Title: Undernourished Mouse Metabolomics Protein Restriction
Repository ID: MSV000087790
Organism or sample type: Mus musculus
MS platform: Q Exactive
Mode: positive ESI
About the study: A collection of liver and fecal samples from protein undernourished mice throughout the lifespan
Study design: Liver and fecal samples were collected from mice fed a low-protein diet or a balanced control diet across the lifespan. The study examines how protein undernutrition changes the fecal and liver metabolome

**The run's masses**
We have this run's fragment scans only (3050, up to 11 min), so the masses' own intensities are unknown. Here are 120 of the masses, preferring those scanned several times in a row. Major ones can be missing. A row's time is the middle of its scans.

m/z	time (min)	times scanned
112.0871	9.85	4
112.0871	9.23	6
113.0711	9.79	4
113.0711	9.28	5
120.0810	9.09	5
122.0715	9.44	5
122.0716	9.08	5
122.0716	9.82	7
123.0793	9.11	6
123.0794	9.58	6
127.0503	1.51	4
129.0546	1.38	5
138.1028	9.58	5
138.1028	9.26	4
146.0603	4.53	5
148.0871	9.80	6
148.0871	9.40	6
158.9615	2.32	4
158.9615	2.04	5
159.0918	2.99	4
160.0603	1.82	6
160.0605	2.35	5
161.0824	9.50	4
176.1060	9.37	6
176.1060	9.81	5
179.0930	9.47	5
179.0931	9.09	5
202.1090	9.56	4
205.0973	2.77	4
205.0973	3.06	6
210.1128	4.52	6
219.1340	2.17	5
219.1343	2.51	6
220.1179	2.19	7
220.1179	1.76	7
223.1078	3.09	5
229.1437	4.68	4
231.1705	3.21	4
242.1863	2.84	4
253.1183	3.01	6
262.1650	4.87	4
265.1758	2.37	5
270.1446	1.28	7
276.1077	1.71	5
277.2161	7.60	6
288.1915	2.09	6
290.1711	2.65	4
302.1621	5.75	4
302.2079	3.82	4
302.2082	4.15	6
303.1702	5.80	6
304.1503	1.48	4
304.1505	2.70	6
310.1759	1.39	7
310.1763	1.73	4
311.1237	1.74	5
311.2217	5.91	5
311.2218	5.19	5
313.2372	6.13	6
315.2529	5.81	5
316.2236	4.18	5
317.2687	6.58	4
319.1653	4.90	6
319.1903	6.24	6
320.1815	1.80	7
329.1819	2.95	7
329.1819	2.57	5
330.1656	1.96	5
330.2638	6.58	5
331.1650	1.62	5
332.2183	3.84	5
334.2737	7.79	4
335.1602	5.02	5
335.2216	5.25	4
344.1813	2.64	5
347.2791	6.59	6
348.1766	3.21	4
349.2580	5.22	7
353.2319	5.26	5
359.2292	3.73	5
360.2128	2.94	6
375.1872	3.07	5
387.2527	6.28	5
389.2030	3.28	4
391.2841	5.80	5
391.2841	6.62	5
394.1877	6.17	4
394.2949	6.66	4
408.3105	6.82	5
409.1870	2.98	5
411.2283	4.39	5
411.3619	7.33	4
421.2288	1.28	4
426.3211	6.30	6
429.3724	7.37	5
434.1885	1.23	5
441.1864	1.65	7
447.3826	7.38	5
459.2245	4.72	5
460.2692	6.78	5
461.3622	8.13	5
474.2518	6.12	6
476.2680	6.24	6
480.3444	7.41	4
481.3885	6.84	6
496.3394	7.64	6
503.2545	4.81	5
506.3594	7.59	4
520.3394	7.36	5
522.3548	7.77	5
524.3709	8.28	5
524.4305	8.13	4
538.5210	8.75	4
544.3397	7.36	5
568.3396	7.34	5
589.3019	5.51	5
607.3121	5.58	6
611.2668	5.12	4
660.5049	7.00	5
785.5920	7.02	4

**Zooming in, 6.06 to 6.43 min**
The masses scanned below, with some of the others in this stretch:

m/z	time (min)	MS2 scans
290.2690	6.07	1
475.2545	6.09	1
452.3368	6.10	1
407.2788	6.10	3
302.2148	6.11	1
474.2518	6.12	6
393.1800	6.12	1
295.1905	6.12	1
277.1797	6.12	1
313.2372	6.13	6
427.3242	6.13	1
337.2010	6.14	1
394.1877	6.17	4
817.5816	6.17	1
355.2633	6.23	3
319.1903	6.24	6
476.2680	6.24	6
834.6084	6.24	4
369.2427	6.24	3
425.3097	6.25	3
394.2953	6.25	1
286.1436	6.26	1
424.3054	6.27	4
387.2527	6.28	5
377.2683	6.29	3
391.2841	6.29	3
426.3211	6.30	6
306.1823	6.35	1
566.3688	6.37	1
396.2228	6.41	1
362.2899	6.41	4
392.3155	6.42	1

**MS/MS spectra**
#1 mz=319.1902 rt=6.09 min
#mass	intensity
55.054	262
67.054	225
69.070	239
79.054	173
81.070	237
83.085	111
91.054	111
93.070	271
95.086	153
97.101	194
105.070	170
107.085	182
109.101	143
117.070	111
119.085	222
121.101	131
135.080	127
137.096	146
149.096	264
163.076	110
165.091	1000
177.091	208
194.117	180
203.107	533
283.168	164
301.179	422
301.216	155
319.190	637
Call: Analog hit: FA 18:4;O | [M+H-H2O]+ | delta +43.9898 | +CO2. That gives C19H27O4+. Treat the relationship as a lead only.
Annotated peaks: 319.190 C19H27O4+ precursor; 301.179 C19H25O3+; 203.107 C13H15O2+; 177.091 C11H13O2+; 165.091 C10H13O2+; 163.076 C10H11O2+; 149.096 C10H13O+; 137.096 C9H13O+; 135.080 C9H11O+; 121.101 C9H13+; 119.085 C9H11+; 117.070 C9H9+; 109.101 C8H13+; 107.085 C8H11+; 105.070 C8H9+; 97.101 C7H13+; 95.086 C7H11+; 93.070 C7H9+; 91.054 C7H7+; 83.085 C6H11+; 81.070 C6H9+; 79.054 C6H7+; 69.070 C5H9+; 67.054 C5H7+; 55.054 C4H7+

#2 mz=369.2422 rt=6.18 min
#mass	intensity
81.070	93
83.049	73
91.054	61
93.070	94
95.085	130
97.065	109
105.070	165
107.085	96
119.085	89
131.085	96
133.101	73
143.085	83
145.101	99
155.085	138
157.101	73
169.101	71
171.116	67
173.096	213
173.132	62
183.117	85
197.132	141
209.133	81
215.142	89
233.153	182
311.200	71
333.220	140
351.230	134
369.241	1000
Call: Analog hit: dydrogesterone | CC(=O)C1CCC2C3C=CC4=CC(=O)CCC4(C)C3CCC12C | [M+H]+ | delta +56.0262 | +C3H4O. Likely C24H32O3, observed as [M+H]+. The scaffold is a hypothesis.
Annotated peaks: 369.241 C24H33O3+ precursor; 215.142 C15H19O+; 209.133 C16H17+; 197.132 C15H17+; 183.117 C14H15+; 173.132 C13H17+; 173.096 C12H13O+; 171.116 C13H15+; 169.101 C13H13+; 157.101 C12H13+; 155.085 C12H11+; 145.101 C11H13+; 143.085 C11H11+; 133.101 C10H13+; 131.085 C10H11+; 119.085 C9H11+; 107.085 C8H11+; 105.070 C8H9+; 97.065 C6H9O+; 95.085 C7H11+; 93.070 C7H9+; 91.054 C7H7+; 83.049 C5H7O+; 81.070 C6H9+

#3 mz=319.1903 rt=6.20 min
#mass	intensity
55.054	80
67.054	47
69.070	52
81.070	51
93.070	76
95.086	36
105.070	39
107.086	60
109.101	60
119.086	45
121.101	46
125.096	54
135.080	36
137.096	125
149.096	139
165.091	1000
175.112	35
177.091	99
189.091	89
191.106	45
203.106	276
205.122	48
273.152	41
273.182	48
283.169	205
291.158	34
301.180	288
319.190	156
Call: Ion formula C19H27O4+; adduct and structure open. Confidence 1.00.
Annotated peaks: 319.190 C19H27O4+ precursor; 301.180 C19H25O3+; 283.169 C19H23O2+; 205.122 C13H17O2+; 203.106 C13H15O2+; 191.106 C12H15O2+; 189.091 C12H13O2+; 177.091 C11H13O2+; 165.091 C10H13O2+; 149.096 C10H13O+; 137.096 C9H13O+; 125.096 C8H13O+; 121.101 C9H13+; 119.086 C9H11+; 109.101 C8H13+; 107.086 C8H11+; 93.070 C7H9+; 81.070 C6H9+; 69.070 C5H9+; 67.054 C5H7+; 55.054 C4H7+

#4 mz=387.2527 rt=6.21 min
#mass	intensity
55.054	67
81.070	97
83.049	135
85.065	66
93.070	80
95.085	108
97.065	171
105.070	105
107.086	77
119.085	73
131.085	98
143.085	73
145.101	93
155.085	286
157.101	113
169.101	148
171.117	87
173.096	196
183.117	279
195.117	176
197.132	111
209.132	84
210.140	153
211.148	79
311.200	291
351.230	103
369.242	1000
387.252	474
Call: Ion formula C24H35O4+; adduct and structure open. Confidence 1.00. Class: Steroids and steroid derivatives.
Annotated peaks: 387.252 C24H35O4+ precursor; 369.242 C24H33O3+; 351.230 C24H31O2+; 311.200 C21H27O2+; 211.148 C16H19+; 210.140 C16H18+•; 209.132 C16H17+; 197.132 C15H17+; 195.117 C15H15+; 183.117 C14H15+; 173.096 C12H13O+; 171.117 C13H15+; 169.101 C13H13+; 157.101 C12H13+; 155.085 C12H11+; 145.101 C11H13+; 143.085 C11H11+; 131.085 C10H11+; 119.085 C9H11+; 107.086 C8H11+; 105.070 C8H9+; 97.065 C6H9O+; 95.085 C7H11+; 93.070 C7H9+; 85.065 C5H9O+; 83.049 C5H7O+; 81.070 C6H9+; 55.054 C4H7+
Ranked candidates: 12alpha-hydroxy-3-oxochola-4,6-dien-24-oate, CC(CCC(=O)O)C1CCC2C3C=CC4=CC(=O)CCC4(C)C3CC(O)C12C as [M+H]+ (0.30); 7alpha,12alpha-dihydroxy-3-oxochol-4-en-24-oate, CC(CCC(=O)O)C1CCC2C3C(O)CC4=CC(=O)CCC4(C)C3CC(O)C12C as [M+H-H2O]+ (0.05); not listed (0.65)

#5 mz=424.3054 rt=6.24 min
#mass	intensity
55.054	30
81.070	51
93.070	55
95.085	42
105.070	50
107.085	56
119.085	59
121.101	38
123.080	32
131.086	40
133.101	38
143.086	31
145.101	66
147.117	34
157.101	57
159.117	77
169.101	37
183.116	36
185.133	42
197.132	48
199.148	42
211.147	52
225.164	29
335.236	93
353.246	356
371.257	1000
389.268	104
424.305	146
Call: C24H38O5, seen as [M+NH4]+. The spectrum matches 3-Dehydrocholic acid, CC(CCC(=O)O)C1CCC2C3C(O)CC4CC(=O)CCC4(C)C3CC(O)C12C (MSI level 2). Belongs to Lipids and lipid-like molecules / Steroids and steroid derivatives.
Annotated peaks: 424.305 C24H42NO5+ precursor; 371.257 C24H35O3+; 353.246 C24H33O2+; 335.236 C24H31O+; 211.147 C16H19+; 199.148 C15H19+; 197.132 C15H17+; 185.133 C14H17+; 183.116 C14H15+; 169.101 C13H13+; 159.117 C12H15+; 157.101 C12H13+; 147.117 C11H15+; 145.101 C11H13+; 143.086 C11H11+; 133.101 C10H13+; 131.086 C10H11+; 123.080 C8H11O+; 121.101 C9H13+; 119.085 C9H11+; 107.085 C8H11+; 105.070 C8H9+; 95.085 C7H11+; 93.070 C7H9+; 81.070 C6H9+; 55.054 C4H7+

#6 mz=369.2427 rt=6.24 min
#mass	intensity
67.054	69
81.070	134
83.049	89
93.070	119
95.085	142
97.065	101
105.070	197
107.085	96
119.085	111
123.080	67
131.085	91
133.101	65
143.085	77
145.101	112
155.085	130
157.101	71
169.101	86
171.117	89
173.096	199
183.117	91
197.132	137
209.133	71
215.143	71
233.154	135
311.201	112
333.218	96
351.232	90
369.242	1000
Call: Level 3: related to the [M+H-H2O]+ ion of Canrenoic acid, CC12CCC(=O)C=C1C=CC1C2CCC2(C)C1CCC2(O)CCC(=O)O, with +C2H4 (+28.0313 Da). Ion formula C24H33O3+. The scaffold is a hypothesis.
Annotated peaks: 369.242 C24H33O3+ precursor; 351.232 C24H31O2+; 311.201 C21H27O2+; 215.143 C15H19O+; 209.133 C16H17+; 197.132 C15H17+; 183.117 C14H15+; 173.096 C12H13O+; 171.117 C13H15+; 169.101 C13H13+; 157.101 C12H13+; 155.085 C12H11+; 145.101 C11H13+; 143.085 C11H11+; 133.101 C10H13+; 131.085 C10H11+; 119.085 C9H11+; 107.085 C8H11+; 105.070 C8H9+; 97.065 C6H9O+; 95.085 C7H11+; 93.070 C7H9+; 83.049 C5H7O+; 81.070 C6H9+; 67.054 C5H7+

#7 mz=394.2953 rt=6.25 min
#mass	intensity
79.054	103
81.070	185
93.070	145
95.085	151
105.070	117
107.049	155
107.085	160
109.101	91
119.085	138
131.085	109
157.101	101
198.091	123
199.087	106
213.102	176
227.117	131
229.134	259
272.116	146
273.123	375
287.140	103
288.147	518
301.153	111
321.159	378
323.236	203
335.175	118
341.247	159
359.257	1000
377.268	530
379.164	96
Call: Ion formula C23H40NO4+; adduct and structure open. Confidence 0.99.
Annotated peaks: 377.268 C23H37O4+; 359.257 C23H35O3+; 341.247 C23H33O2+; 323.236 C23H31O+; 198.091 C13H12NO+; 157.101 C12H13+; 131.085 C10H11+; 119.085 C9H11+; 109.101 C8H13+; 107.085 C8H11+; 107.049 C7H7O+; 105.070 C8H9+; 95.085 C7H11+; 93.070 C7H9+; 81.070 C6H9+; 79.054 C6H7+

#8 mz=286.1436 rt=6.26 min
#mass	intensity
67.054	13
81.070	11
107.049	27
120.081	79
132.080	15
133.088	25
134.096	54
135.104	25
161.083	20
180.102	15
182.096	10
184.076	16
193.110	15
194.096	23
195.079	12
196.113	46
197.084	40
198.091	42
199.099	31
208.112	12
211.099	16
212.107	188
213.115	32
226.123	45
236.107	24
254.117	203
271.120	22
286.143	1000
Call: Ion formula C17H20NO3+; adduct and structure open. Confidence 0.98.
Annotated peaks: 286.143 C17H20NO3+ precursor; 271.120 C16H17NO3+•; 254.117 C16H16NO2+; 236.107 C16H14NO+; 226.123 C15H16NO+; 213.115 C14H15NO+•; 212.107 C14H14NO+; 208.112 C15H14N+; 199.099 C13H13NO+•; 198.091 C13H12NO+; 197.084 C13H11NO+•; 196.113 C14H14N+; 195.079 C14H11O+; 194.096 C14H12N+; 184.076 C12H10NO+; 182.096 C13H12N+; 180.102 C10H14NO2+; 161.083 C10H11NO+•; 135.104 C9H13N+•; 134.096 C9H12N+; 132.080 C9H10N+; 120.081 C8H10N+; 107.049 C7H7O+; 81.070 C6H9+; 67.054 C5H7+

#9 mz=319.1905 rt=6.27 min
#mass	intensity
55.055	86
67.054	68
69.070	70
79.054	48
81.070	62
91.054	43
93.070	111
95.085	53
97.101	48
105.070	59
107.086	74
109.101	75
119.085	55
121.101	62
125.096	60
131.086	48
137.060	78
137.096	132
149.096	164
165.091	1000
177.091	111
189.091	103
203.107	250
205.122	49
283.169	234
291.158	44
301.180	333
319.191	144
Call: Ion formula C19H27O4+; adduct and structure open. Confidence 1.00.
Annotated peaks: 319.191 C19H27O4+ precursor; 301.180 C19H25O3+; 291.158 C17H23O4+; 283.169 C19H23O2+; 205.122 C13H17O2+; 203.107 C13H15O2+; 189.091 C12H13O2+; 177.091 C11H13O2+; 165.091 C10H13O2+; 149.096 C10H13O+; 137.096 C9H13O+; 137.060 C8H9O2+; 131.086 C10H11+; 125.096 C8H13O+; 121.101 C9H13+; 119.085 C9H11+; 109.101 C8H13+; 107.086 C8H11+; 105.070 C8H9+; 97.101 C7H13+; 95.085 C7H11+; 93.070 C7H9+; 91.054 C7H7+; 81.070 C6H9+; 79.054 C6H7+; 69.070 C5H9+; 67.054 C5H7+; 55.055 C4H7+

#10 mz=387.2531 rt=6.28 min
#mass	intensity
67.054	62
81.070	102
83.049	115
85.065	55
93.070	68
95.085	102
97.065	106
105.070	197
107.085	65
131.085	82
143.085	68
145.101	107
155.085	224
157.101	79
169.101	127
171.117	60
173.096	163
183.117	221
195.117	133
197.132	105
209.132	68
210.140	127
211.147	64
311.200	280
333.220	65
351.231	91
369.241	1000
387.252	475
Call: Ion formula C24H35O4+; adduct and structure open. Confidence 1.00. Class: Steroids and steroid derivatives.
Annotated peaks: 387.252 C24H35O4+ precursor; 369.241 C24H33O3+; 351.231 C24H31O2+; 333.220 C24H29O+; 311.200 C21H27O2+; 211.147 C16H19+; 210.140 C16H18+•; 209.132 C16H17+; 197.132 C15H17+; 195.117 C15H15+; 183.117 C14H15+; 173.096 C12H13O+; 171.117 C13H15+; 169.101 C13H13+; 157.101 C12H13+; 155.085 C12H11+; 145.101 C11H13+; 143.085 C11H11+; 131.085 C10H11+; 107.085 C8H11+; 105.070 C8H9+; 97.065 C6H9O+; 95.085 C7H11+; 93.070 C7H9+; 85.065 C5H9O+; 83.049 C5H7O+; 81.070 C6H9+; 67.054 C5H7+
Ranked candidates: 12alpha-hydroxy-3-oxochola-4,6-dien-24-oate, CC(CCC(=O)O)C1CCC2C3C=CC4=CC(=O)CCC4(C)C3CC(O)C12C as [M+H]+ (0.30); 7alpha,12alpha-dihydroxy-3-oxochol-4-en-24-oate, CC(CCC(=O)O)C1CCC2C3C(O)CC4=CC(=O)CCC4(C)C3CC(O)C12C as [M+H-H2O]+ (0.05); not listed (0.65)

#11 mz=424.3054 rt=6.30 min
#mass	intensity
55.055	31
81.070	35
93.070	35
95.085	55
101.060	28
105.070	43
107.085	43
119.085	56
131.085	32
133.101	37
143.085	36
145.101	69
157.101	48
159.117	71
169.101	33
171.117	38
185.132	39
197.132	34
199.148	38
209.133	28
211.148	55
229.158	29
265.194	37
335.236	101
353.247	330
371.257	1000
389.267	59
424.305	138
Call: [M+NH4]+, C24H38O5, CC(CCC(=O)O)C1CCC2C3C(O)CC4CC(=O)CCC4(C)C3CC(O)C12C, 3-Dehydrocholic acid [level 2]. Belongs to Lipids and lipid-like molecules > Steroids and steroid derivatives.
Annotated peaks: 424.305 C24H42NO5+ precursor; 371.257 C24H35O3+; 353.247 C24H33O2+; 335.236 C24H31O+; 211.148 C16H19+; 209.133 C16H17+; 199.148 C15H19+; 197.132 C15H17+; 185.132 C14H17+; 171.117 C13H15+; 169.101 C13H13+; 159.117 C12H15+; 157.101 C12H13+; 145.101 C11H13+; 143.085 C11H11+; 133.101 C10H13+; 131.085 C10H11+; 119.085 C9H11+; 107.085 C8H11+; 105.070 C8H9+; 101.060 C5H9O2+ (piece *C(C)CCC(=O)O); 95.085 C7H11+; 93.070 C7H9+; 81.070 C6H9+; 55.055 C4H7+

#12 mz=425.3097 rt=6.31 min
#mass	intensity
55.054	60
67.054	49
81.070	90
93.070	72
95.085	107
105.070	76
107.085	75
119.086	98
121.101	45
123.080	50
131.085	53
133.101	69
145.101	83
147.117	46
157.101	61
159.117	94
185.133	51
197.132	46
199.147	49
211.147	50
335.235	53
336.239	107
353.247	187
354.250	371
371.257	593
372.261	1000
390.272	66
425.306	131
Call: Ion formula C24H42NO5+; adduct and structure open. What was isolated is the M+1 isotope of that ion.

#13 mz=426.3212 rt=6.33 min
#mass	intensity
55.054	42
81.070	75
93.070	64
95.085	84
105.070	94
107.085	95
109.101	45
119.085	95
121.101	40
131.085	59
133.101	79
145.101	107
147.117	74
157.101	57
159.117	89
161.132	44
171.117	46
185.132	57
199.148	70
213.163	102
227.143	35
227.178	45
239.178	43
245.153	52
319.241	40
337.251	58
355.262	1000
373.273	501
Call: Level 2: cholic acid | C24H40O5 | [M+NH4]+ | CC(CCC(=O)O)C1CCC2C3C(O)CC4CC(O)CCC4(C)C3CC(O)C12C. Compound class: Steroids and steroid derivatives.
Annotated peaks: 373.273 C24H37O3+; 355.262 C24H35O2+; 337.251 C24H33O+; 227.178 C17H23+; 227.143 C16H19O+; 213.163 C16H21+; 199.148 C15H19+; 185.132 C14H17+; 171.117 C13H15+; 161.132 C12H17+; 159.117 C12H15+; 157.101 C12H13+; 147.117 C11H15+; 145.101 C11H13+; 133.101 C10H13+; 131.085 C10H11+; 121.101 C9H13+; 119.085 C9H11+; 109.101 C8H13+; 107.085 C8H11+; 105.070 C8H9+; 95.085 C7H11+; 93.070 C7H9+; 81.070 C6H9+; 55.054 C4H7+

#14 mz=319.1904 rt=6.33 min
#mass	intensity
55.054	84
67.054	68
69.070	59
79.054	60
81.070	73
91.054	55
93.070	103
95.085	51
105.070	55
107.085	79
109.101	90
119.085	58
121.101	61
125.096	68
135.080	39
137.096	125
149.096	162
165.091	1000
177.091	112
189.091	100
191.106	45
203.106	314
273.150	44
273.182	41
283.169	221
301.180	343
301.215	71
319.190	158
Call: Ion C19H27O4+, likely [M+H]+ of C19H26O4; structure open. Confidence 0.86.
Annotated peaks: 319.190 C19H27O4+ precursor; 301.180 C19H25O3+; 283.169 C19H23O2+; 203.106 C13H15O2+; 191.106 C12H15O2+; 189.091 C12H13O2+; 177.091 C11H13O2+; 165.091 C10H13O2+; 149.096 C10H13O+; 137.096 C9H13O+; 125.096 C8H13O+; 121.101 C9H13+; 119.085 C9H11+; 109.101 C8H13+; 107.085 C8H11+; 105.070 C8H9+; 95.085 C7H11+; 93.070 C7H9+; 91.054 C7H7+; 81.070 C6H9+; 79.054 C6H7+; 69.070 C5H9+; 67.054 C5H7+; 55.054 C4H7+
Ranked candidates for C19H26O4 [M+H]+: Cc1c(C)c2c(c(C)c1O)C=CC(C)(CCCC(C)C(=O)O)O2 (in silico) (0.12); not listed (0.88)

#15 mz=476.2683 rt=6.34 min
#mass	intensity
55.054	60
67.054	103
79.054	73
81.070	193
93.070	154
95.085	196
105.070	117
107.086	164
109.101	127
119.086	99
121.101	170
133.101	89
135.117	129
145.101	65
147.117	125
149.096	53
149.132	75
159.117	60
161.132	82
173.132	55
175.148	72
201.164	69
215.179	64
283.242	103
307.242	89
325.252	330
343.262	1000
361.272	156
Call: Ion C23H42NO7S+, likely [M+NH4]+ of C23H38O7S; structure open. Confidence 0.95. Class: Steroids and steroid derivatives.
Annotated peaks: 283.242 C21H31+; 215.179 C16H23+; 201.164 C15H21+; 175.148 C13H19+; 173.132 C13H17+; 161.132 C12H17+; 159.117 C12H15+; 149.132 C11H17+; 149.096 C10H13O+; 147.117 C11H15+; 145.101 C11H13+; 135.117 C10H15+; 133.101 C10H13+; 121.101 C9H13+; 119.086 C9H11+; 109.101 C8H13+; 107.086 C8H11+; 105.070 C8H9+; 95.085 C7H11+; 93.070 C7H9+; 81.070 C6H9+; 79.054 C6H7+; 67.054 C5H7+; 55.054 C4H7+
Ranked candidates for C23H38O7S [M+NH4]+: CC(CC(=O)O)C1CCC2C3C(O)CC4CC(OS(=O)(=O)O)CCC4(C)C3CCC12C (in silico) (0.07); CC(CC(=O)O)C1CCC2C3C(OS(=O)(=O)O)CC4CC(O)CCC4(C)C3CCC12C (in silico) (0.06); Deoxycholic acid 3-sulfate, CC(CCC(=O)O)C1CCC2C3CCC4CC(OS(=O)(=O)O)CCC4(C)C3CC(O)C12 (0.03); not listed (0.84)

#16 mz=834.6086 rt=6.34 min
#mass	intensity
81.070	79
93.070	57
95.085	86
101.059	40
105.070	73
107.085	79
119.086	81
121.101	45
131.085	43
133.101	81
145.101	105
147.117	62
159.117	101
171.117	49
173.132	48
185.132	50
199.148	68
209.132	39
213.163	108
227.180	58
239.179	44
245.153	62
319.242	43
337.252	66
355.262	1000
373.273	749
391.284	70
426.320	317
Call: Appears at about the same time as scan 13, and the two masses fit one molecule, C24H40O5, as [M+NH4]+ there and [2M+NH4]+ here. So this ion is probably C48H84NO10+.
Annotated peaks: 426.320 C24H44NO5+; 391.284 C24H39O4+; 373.273 C24H37O3+; 355.262 C24H35O2+; 337.252 C24H33O+; 319.242 C24H31+; 245.153 C16H21O2+; 239.179 C18H23+; 227.180 C17H23+; 213.163 C16H21+; 199.148 C15H19+; 185.132 C14H17+; 173.132 C13H17+; 171.117 C13H15+; 159.117 C12H15+; 147.117 C11H15+; 145.101 C11H13+; 133.101 C10H13+; 131.085 C10H11+; 121.101 C9H13+; 119.086 C9H11+; 107.085 C8H11+; 105.070 C8H9+; 95.085 C7H11+; 93.070 C7H9+; 81.070 C6H9+

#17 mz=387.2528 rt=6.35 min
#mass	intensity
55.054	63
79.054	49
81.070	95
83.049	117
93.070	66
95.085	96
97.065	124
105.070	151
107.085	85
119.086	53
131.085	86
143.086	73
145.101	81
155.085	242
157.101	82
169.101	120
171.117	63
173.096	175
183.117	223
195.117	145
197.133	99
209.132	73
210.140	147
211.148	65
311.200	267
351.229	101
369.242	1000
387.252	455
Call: Ion formula C24H35O4+; adduct and structure open. Confidence 1.00. Class: Steroids and steroid derivatives.
Annotated peaks: 387.252 C24H35O4+ precursor; 369.242 C24H33O3+; 311.200 C21H27O2+; 211.148 C16H19+; 210.140 C16H18+•; 209.132 C16H17+; 197.133 C15H17+; 195.117 C15H15+; 183.117 C14H15+; 173.096 C12H13O+; 171.117 C13H15+; 169.101 C13H13+; 157.101 C12H13+; 155.085 C12H11+; 145.101 C11H13+; 143.086 C11H11+; 131.085 C10H11+; 119.086 C9H11+; 107.085 C8H11+; 105.070 C8H9+; 97.065 C6H9O+; 95.085 C7H11+; 93.070 C7H9+; 83.049 C5H7O+; 81.070 C6H9+; 79.054 C6H7+; 55.054 C4H7+
Ranked candidates: 12alpha-hydroxy-3-oxochola-4,6-dien-24-oate, CC(CCC(=O)O)C1CCC2C3C=CC4=CC(=O)CCC4(C)C3CC(O)C12C as [M+H]+ (0.30); 7alpha,12alpha-dihydroxy-3-oxochol-4-en-24-oate, CC(CCC(=O)O)C1CCC2C3C(O)CC4=CC(=O)CCC4(C)C3CC(O)C12C as [M+H-H2O]+ (0.05); not listed (0.65)

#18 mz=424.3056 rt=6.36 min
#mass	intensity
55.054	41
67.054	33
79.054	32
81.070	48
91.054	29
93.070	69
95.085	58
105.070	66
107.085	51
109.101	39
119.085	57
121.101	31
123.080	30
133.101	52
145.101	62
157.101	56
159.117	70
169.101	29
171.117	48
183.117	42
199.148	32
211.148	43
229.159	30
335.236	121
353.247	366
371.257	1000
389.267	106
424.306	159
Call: [M+NH4]+ of C24H38O5. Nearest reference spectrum 3-Dehydrocholic acid, CC(CCC(=O)O)C1CCC2C3C(O)CC4CC(=O)CCC4(C)C3CC(O)C12C; the fit is partial, so an isomer is as likely. Belongs to Steroids and steroid derivatives.
Annotated peaks: 424.306 C24H42NO5+ precursor; 371.257 C24H35O3+; 353.247 C24H33O2+; 335.236 C24H31O+; 211.148 C16H19+; 199.148 C15H19+; 183.117 C14H15+; 171.117 C13H15+; 169.101 C13H13+; 159.117 C12H15+; 157.101 C12H13+; 145.101 C11H13+; 133.101 C10H13+; 123.080 C8H11O+; 121.101 C9H13+; 119.085 C9H11+; 107.085 C8H11+; 105.070 C8H9+; 95.085 C7H11+; 93.070 C7H9+; 91.054 C7H7+; 81.070 C6H9+; 79.054 C6H7+; 67.054 C5H7+; 55.054 C4H7+

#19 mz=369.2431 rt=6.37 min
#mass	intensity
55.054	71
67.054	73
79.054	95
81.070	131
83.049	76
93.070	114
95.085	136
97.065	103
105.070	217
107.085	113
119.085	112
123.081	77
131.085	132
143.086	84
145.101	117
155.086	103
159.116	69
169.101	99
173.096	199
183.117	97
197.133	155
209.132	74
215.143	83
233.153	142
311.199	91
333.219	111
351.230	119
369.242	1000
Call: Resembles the [M+H-H2O]+ spectrum of Canrenoic acid (CC12CCC(=O)C=C1C=CC1C2CCC2(C)C1CCC2(O)CCC(=O)O, m/z 341.2111); the precursor differs by +C2H4. That gives C24H33O3+. The link is tentative.
Annotated peaks: 369.242 C24H33O3+ precursor; 351.230 C24H31O2+; 311.199 C21H27O2+; 215.143 C15H19O+; 209.132 C16H17+; 197.133 C15H17+; 183.117 C14H15+; 173.096 C12H13O+; 169.101 C13H13+; 159.116 C12H15+; 155.086 C12H11+; 145.101 C11H13+; 143.086 C11H11+; 131.085 C10H11+; 119.085 C9H11+; 107.085 C8H11+; 105.070 C8H9+; 97.065 C6H9O+; 95.085 C7H11+; 93.070 C7H9+; 83.049 C5H7O+; 81.070 C6H9+; 79.054 C6H7+; 67.054 C5H7+; 55.054 C4H7+

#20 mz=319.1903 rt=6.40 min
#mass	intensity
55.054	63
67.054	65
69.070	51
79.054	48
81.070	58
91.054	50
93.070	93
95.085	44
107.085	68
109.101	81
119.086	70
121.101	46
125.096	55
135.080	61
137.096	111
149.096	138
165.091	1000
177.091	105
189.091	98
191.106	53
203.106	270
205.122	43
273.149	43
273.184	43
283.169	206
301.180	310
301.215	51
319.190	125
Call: Ion formula C19H27O4+; adduct and structure open. Confidence 1.00.
Annotated peaks: 319.190 C19H27O4+ precursor; 301.180 C19H25O3+; 283.169 C19H23O2+; 273.184 C18H25O2+; 273.149 C17H21O3+; 205.122 C13H17O2+; 203.106 C13H15O2+; 191.106 C12H15O2+; 189.091 C12H13O2+; 177.091 C11H13O2+; 165.091 C10H13O2+; 149.096 C10H13O+; 137.096 C9H13O+; 135.080 C9H11O+; 125.096 C8H13O+; 121.101 C9H13+; 119.086 C9H11+; 109.101 C8H13+; 107.085 C8H11+; 95.085 C7H11+; 93.070 C7H9+; 91.054 C7H7+; 81.070 C6H9+; 79.054 C6H7+; 69.070 C5H9+; 67.054 C5H7+; 55.054 C4H7+

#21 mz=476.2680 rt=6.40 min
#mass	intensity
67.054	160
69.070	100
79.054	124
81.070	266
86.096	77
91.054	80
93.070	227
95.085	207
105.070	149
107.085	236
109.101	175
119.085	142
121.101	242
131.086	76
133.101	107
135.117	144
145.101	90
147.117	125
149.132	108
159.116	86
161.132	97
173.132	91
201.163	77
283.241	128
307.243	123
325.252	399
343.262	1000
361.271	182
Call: Ion C23H42NO7S+, likely [M+NH4]+ of C23H38O7S; structure open. Confidence 0.94. Class: Steroids and steroid derivatives.
Annotated peaks: 283.241 C21H31+; 201.163 C15H21+; 173.132 C13H17+; 161.132 C12H17+; 159.116 C12H15+; 149.132 C11H17+; 147.117 C11H15+; 145.101 C11H13+; 135.117 C10H15+; 133.101 C10H13+; 131.086 C10H11+; 121.101 C9H13+; 119.085 C9H11+; 109.101 C8H13+; 107.085 C8H11+; 105.070 C8H9+; 95.085 C7H11+; 93.070 C7H9+; 91.054 C7H7+; 81.070 C6H9+; 79.054 C6H7+; 69.070 C5H9+; 67.054 C5H7+
Ranked candidates for C23H38O7S [M+NH4]+: CC(CC(=O)O)C1CCC2C3C(O)CC4CC(OS(=O)(=O)O)CCC4(C)C3CCC12C (in silico) (0.07); CC(CC(=O)O)C1CCC2C3C(OS(=O)(=O)O)CC4CC(O)CCC4(C)C3CCC12C (in silico) (0.06); Deoxycholic acid 3-sulfate, CC(CCC(=O)O)C1CCC2C3CCC4CC(OS(=O)(=O)O)CCC4(C)C3CC(O)C12 (0.03); not listed (0.84)

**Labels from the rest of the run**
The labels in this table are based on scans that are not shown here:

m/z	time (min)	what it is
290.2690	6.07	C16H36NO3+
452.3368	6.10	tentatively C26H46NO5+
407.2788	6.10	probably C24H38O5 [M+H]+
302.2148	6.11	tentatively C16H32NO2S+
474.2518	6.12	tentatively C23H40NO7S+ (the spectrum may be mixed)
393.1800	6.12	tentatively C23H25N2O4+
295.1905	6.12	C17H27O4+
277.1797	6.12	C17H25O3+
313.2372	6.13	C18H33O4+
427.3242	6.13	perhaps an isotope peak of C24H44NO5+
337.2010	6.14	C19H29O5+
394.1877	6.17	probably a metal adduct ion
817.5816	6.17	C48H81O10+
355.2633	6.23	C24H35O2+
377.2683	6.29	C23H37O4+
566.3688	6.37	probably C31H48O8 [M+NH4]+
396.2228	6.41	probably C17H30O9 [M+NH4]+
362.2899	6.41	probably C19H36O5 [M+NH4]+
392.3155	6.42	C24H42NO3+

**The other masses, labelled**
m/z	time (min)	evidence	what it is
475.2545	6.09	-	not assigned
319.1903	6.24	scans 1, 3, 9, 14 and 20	probably C19H26O4 [M+H]+
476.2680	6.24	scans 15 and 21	probably C23H38O7S [M+NH4]+
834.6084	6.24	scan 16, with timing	probably [2M+NH4]+ of the molecule that gives 426.3211 (putatively cholic acid)
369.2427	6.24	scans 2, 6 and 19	probably C24H32O3 [M+H]+
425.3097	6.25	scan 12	perhaps an isotope peak of C24H42NO5+
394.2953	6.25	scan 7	C23H40NO4+
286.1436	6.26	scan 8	C17H20NO3+
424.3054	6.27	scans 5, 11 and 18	putatively 3-Dehydrocholic acid, C24H38O5 [M+NH4]+
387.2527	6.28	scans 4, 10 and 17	C24H35O4+
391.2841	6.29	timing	probably [M+H-H2O]+ of the molecule that gives 426.3211 (putatively cholic acid)
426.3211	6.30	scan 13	putatively cholic acid, C24H40O5 [M+NH4]+
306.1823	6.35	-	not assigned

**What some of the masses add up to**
- At 6.30 min, 3 masses probably come from one molecule, putatively cholic acid (C24H40O5): 426.3211 [M+NH4]+, 391.2841 [M+H-H2O]+ and 834.6084 [2M+NH4]+.